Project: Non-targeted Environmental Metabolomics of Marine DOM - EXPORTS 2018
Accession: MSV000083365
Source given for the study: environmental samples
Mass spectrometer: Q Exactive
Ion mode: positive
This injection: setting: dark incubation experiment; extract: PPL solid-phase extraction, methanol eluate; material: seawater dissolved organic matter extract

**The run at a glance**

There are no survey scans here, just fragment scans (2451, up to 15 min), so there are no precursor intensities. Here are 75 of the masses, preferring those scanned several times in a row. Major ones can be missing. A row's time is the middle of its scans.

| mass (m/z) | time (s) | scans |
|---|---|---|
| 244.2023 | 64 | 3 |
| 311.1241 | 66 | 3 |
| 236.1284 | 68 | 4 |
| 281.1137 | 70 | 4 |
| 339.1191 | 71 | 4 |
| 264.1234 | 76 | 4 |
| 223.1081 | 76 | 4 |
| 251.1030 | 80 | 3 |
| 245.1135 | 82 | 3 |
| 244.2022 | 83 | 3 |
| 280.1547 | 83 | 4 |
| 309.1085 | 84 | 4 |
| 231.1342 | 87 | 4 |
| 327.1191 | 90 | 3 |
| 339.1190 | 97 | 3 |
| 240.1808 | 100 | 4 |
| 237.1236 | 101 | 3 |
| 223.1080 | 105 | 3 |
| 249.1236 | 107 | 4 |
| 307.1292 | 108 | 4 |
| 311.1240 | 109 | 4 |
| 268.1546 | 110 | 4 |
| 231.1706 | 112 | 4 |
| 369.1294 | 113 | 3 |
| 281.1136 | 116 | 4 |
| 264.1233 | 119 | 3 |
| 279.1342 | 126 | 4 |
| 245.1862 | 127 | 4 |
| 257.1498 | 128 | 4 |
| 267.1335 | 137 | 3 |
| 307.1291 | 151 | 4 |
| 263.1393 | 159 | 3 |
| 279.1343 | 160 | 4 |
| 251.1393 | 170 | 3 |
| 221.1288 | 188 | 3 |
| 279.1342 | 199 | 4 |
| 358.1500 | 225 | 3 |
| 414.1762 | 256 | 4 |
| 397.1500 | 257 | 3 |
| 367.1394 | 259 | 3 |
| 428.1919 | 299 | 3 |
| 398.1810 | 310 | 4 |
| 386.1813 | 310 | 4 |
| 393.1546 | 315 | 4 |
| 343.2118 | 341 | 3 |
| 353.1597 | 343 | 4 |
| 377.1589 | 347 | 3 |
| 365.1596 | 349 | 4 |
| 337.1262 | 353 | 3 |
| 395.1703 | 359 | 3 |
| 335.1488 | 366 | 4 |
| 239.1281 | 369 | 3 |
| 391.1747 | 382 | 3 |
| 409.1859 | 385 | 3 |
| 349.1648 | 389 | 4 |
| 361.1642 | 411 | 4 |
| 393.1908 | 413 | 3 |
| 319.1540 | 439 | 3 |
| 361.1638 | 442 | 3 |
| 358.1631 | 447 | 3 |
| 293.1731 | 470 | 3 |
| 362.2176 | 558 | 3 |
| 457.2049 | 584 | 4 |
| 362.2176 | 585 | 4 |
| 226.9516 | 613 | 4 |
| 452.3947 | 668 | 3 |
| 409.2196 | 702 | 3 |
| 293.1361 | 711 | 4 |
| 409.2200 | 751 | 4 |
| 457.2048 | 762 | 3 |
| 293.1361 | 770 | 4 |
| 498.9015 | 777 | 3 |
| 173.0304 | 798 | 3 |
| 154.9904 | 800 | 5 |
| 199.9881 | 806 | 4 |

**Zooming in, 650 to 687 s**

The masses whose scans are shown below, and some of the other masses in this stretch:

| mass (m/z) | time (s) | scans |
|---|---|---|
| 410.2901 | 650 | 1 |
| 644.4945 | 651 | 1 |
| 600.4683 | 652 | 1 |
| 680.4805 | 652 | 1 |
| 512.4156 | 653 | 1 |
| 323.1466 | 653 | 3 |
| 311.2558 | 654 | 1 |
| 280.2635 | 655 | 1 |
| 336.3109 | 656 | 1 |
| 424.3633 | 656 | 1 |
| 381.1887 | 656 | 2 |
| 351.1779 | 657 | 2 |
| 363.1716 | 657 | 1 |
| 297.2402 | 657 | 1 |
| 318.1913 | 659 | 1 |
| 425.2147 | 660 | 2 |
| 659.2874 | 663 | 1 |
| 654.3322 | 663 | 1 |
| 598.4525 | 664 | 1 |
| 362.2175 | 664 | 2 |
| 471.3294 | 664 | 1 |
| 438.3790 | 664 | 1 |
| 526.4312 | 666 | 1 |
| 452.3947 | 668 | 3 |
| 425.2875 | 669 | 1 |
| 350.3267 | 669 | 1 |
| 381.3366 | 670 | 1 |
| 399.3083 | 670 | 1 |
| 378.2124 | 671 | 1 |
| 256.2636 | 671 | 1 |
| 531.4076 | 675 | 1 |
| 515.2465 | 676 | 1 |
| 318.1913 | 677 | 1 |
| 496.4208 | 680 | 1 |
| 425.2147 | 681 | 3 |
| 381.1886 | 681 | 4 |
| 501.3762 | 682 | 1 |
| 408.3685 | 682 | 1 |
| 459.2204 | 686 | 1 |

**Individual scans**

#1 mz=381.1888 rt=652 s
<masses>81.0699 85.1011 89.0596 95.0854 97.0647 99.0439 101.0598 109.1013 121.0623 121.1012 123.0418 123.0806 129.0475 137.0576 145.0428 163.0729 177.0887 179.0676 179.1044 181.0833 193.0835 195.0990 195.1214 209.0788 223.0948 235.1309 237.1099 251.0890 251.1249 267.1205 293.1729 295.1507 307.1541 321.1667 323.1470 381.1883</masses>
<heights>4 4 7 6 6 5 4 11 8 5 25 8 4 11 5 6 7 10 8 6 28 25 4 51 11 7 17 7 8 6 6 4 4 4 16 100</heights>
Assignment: Ion C18H30NaO7+, likely [M+Na]+ of C18H30O7; structure open. Estimated probability 0.95.

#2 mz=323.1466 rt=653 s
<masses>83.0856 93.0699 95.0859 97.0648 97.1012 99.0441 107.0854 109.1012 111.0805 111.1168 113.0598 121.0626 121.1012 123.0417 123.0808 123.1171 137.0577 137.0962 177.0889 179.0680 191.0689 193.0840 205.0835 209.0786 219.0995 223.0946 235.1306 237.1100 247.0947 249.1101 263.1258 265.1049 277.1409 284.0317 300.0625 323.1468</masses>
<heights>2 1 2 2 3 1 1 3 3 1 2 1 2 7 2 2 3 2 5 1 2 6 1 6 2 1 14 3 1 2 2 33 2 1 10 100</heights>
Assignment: Ion C15H24NaO6+, likely [M+Na]+ of C15H24O6; structure open. Estimated probability 0.93.

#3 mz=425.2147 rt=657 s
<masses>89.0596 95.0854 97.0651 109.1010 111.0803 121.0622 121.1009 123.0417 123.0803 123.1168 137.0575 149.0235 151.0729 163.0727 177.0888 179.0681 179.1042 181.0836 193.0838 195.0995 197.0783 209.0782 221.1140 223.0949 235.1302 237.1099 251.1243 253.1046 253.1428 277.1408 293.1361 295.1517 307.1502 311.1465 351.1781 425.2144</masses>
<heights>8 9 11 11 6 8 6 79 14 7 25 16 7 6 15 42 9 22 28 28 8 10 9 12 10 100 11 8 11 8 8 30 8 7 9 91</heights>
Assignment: Ion C20H34NaO8+, likely [M+Na]+ of C20H34O8; structure open. Estimated probability 0.91.

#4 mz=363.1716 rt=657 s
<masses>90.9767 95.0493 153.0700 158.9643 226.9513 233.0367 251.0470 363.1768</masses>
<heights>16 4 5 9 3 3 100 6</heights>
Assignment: Likely 2-Ethylhexyl diphenyl phosphate, CCCCC(CC)COP(=O)(Oc1ccccc1)Oc1ccccc1 (C20H27O4P, [M+H]+). Estimated probability 0.85.
Structure candidates for C20H27O4P [M+H]+, most likely first:
2-Ethylhexyl diphenyl phosphate, CCCCC(CC)COP(=O)(Oc1ccccc1)Oc1ccccc1, p=85%
octyl diphenyl phosphate, CCCCCCCCOP(=O)(Oc1ccccc1)Oc1ccccc1, p=4%
other, p=11%

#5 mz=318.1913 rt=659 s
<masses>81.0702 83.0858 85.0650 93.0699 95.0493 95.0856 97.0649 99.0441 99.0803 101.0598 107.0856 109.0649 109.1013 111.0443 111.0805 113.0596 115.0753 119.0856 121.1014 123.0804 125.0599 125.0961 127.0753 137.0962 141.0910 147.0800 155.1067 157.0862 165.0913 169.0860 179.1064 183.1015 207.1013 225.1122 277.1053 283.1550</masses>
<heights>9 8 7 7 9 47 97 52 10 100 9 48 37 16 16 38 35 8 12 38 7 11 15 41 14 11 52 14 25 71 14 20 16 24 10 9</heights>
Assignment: Composition C15H28NO6+; not identified further. Estimated probability 0.94.

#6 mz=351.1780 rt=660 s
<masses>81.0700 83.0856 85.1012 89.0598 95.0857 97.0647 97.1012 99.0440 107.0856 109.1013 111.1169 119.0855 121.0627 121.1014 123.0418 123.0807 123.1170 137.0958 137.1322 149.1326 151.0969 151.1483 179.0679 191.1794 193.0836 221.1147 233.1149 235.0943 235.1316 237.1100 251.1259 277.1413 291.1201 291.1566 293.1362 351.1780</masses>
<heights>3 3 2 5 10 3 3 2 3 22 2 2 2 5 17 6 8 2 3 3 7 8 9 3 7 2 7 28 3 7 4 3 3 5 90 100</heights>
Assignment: Ion C17H28NaO6+, likely [M+Na]+ of C17H28O6; structure open. Estimated probability 0.90.

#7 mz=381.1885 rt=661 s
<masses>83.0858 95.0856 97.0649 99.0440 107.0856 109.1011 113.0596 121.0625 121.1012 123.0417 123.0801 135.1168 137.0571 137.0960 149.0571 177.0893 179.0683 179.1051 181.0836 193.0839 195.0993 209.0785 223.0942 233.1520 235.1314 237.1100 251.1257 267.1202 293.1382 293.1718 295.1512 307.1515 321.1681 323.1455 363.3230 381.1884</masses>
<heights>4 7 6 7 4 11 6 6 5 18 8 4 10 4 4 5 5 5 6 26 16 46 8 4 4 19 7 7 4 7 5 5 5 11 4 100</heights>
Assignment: Ion C18H30NaO7+, likely [M+Na]+ of C18H30O7; structure open. Estimated probability 0.94.

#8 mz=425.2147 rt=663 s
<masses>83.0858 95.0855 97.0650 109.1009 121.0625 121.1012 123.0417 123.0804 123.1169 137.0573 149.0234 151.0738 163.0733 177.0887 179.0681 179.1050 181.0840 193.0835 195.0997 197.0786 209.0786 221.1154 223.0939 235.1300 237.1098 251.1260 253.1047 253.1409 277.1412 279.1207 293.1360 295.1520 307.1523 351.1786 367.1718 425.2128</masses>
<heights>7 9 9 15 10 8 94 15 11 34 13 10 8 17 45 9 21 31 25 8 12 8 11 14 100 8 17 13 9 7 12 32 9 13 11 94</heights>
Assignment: Ion C20H34NaO8+, likely [M+Na]+ of C20H34O8; structure open. Estimated probability 0.92.

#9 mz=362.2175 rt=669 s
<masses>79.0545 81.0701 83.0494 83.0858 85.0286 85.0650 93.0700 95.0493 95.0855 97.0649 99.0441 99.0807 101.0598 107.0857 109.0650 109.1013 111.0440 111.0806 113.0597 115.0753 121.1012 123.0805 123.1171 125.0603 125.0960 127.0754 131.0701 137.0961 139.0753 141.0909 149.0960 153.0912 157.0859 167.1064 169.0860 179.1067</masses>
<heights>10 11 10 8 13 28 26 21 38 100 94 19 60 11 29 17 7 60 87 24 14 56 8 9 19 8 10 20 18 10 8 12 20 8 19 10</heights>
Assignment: Ion C17H32NO7+, likely [M+NH4]+ of C17H28O7; structure open. Estimated probability 0.91.

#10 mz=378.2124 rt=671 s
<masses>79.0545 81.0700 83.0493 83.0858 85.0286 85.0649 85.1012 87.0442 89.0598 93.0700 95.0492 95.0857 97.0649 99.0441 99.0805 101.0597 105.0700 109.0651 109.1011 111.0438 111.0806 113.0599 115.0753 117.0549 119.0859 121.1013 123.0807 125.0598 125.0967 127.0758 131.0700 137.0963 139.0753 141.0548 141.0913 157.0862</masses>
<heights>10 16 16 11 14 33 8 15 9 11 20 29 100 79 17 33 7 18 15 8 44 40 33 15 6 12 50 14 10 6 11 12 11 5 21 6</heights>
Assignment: Composition C17H32NO8+; not identified further. Estimated probability 0.95.
Structure candidates for C17H28O8 [M+NH4]+, most likely first:
C(OCC(COCC1CO1)(COCC1CO1)COCC1CO1)C1CO1, p=25%
other, p=75%

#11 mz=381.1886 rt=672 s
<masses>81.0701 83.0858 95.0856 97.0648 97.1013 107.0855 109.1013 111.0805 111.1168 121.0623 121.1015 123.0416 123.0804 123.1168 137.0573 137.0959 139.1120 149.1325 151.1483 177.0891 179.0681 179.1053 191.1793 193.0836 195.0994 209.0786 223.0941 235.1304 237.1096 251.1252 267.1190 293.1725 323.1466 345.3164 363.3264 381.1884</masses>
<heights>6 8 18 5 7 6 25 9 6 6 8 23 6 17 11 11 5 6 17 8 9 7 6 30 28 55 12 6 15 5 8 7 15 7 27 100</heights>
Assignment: Ion C18H30NaO7+, likely [M+Na]+ of C18H30O7; structure open. Estimated probability 0.90.

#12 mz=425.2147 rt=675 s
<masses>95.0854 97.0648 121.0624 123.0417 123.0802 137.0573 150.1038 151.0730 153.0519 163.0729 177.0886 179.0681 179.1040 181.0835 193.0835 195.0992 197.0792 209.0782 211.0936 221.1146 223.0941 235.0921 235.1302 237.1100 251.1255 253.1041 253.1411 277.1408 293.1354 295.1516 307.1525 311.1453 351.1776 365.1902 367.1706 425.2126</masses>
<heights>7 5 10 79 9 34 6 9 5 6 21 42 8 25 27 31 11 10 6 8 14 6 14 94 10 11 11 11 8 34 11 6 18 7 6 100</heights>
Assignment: Ion C20H34NaO8+, likely [M+Na]+ of C20H34O8; structure open. Estimated probability 0.93.

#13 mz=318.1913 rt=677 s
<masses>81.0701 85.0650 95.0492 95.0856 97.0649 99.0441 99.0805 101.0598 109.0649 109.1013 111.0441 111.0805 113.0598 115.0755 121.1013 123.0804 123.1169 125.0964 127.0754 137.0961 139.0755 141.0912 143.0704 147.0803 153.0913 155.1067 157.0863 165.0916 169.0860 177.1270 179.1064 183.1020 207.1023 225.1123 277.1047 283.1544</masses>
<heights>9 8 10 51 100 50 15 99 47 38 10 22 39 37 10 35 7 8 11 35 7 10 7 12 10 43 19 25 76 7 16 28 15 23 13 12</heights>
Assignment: Composition C15H28NO6+; not identified further. Estimated probability 0.94.

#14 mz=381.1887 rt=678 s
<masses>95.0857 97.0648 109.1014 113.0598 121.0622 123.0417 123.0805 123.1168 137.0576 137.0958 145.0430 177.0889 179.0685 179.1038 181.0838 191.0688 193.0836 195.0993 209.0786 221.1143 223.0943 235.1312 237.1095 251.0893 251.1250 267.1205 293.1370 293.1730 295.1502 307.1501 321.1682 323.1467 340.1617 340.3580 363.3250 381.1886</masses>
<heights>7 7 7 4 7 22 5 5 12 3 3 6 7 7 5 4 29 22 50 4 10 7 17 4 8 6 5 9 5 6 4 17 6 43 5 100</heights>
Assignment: Ion C18H30NaO7+, likely [M+Na]+ of C18H30O7; structure open. Estimated probability 0.90.

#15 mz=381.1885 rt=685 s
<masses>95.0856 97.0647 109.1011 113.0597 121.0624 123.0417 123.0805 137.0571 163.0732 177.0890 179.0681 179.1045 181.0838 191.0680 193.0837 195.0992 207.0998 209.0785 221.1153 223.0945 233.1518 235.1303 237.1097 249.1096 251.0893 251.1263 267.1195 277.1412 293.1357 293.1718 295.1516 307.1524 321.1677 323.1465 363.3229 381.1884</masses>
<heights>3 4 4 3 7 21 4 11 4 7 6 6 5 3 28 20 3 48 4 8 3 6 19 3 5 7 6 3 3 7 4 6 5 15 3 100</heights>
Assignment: Ion C18H30NaO7+, likely [M+Na]+ of C18H30O7; structure open. Estimated probability 0.96.

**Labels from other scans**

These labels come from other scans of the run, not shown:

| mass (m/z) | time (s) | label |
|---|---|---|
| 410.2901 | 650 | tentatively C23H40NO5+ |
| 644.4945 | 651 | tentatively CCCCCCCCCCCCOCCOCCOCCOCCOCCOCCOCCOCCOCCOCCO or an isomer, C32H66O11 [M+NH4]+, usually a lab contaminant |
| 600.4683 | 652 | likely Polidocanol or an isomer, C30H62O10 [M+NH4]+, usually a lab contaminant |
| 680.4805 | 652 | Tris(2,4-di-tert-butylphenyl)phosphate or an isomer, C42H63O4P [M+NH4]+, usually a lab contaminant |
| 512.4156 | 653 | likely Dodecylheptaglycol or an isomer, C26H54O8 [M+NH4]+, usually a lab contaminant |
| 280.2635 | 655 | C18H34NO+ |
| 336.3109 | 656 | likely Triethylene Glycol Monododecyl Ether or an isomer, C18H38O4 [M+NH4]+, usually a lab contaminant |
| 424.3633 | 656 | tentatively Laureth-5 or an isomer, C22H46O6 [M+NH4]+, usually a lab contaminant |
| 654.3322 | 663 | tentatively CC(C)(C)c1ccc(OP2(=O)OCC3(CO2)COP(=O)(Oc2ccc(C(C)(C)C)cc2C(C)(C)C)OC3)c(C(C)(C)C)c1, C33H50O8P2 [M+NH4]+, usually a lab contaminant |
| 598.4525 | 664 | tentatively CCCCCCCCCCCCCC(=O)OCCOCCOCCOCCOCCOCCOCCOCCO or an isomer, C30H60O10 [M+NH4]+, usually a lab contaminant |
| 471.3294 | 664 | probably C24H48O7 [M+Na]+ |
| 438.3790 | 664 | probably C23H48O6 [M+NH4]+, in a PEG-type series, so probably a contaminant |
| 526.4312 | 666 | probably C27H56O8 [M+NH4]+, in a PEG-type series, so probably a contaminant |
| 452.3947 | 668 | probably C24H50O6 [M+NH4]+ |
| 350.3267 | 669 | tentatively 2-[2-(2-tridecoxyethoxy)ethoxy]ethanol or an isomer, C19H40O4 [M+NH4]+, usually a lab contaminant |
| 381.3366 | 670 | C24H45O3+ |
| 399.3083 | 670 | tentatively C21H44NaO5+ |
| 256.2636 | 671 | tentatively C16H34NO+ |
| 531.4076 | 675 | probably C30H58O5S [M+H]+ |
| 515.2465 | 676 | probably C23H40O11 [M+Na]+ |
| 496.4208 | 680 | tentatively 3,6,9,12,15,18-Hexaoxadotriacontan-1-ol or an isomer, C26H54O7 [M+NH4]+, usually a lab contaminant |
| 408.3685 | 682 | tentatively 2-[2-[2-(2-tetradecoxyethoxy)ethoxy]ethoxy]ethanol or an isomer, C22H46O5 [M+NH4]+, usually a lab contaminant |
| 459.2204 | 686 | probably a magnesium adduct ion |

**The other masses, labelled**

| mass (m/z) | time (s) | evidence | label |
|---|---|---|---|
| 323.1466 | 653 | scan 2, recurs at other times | probably C15H24O6 [M+Na]+ (perhaps background, or a peak's tail) |
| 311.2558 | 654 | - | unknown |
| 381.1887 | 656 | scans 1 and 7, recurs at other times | probably C18H30O7 [M+Na]+ (perhaps background, or a peak's tail) |
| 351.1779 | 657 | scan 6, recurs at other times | probably C17H28O6 [M+Na]+ (perhaps background, or a peak's tail) |
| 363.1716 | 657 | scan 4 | likely 2-Ethylhexyl diphenyl phosphate, C20H27O4P [M+H]+, usually a lab contaminant |
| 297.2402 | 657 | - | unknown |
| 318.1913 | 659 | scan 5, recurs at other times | C15H28NO6+ (perhaps background, or a peak's tail) |
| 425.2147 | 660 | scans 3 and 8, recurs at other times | probably C20H34O8 [M+Na]+ (perhaps background, or a peak's tail) |
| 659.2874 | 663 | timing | probably [M+Na]+ of the molecule that gives 654.3322 (C33H50O8P2), usually a lab contaminant |
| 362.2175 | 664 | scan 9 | probably C17H28O7 [M+NH4]+ |
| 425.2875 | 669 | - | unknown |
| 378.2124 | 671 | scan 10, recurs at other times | C17H32NO8+ (perhaps background, or a peak's tail) |
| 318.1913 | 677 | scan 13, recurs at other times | C15H28NO6+ (perhaps background, or a peak's tail) |
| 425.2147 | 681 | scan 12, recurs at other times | probably C20H34O8 [M+Na]+ (perhaps background, or a peak's tail) |
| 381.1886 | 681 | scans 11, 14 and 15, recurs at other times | probably C18H30O7 [M+Na]+ (perhaps background, or a peak's tail) |
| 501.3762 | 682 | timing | probably [M+Na]+ of the molecule that gives 496.4208 (tentatively 3,6,9,12,15,18-Hexaoxadotriacontan-1-ol or an isomer), usually a lab contaminant |

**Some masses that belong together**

- At 663 s, 2 masses probably come from one molecule, tentatively CC(C)(C)c1ccc(OP2(=O)OCC3(CO2)COP(=O)(Oc2ccc(C(C)(C)C)cc2C(C)(C)C)OC3)c(C(C)(C)C)c1 (C33H50O8P2), usually a lab contaminant: 654.3322 [M+NH4]+ and 659.2874 [M+Na]+.
- At 680 s, 2 masses probably come from one molecule, tentatively 3,6,9,12,15,18-Hexaoxadotriacontan-1-ol or an isomer (C26H54O7), usually a lab contaminant: 496.4208 [M+NH4]+ and 501.3762 [M+Na]+.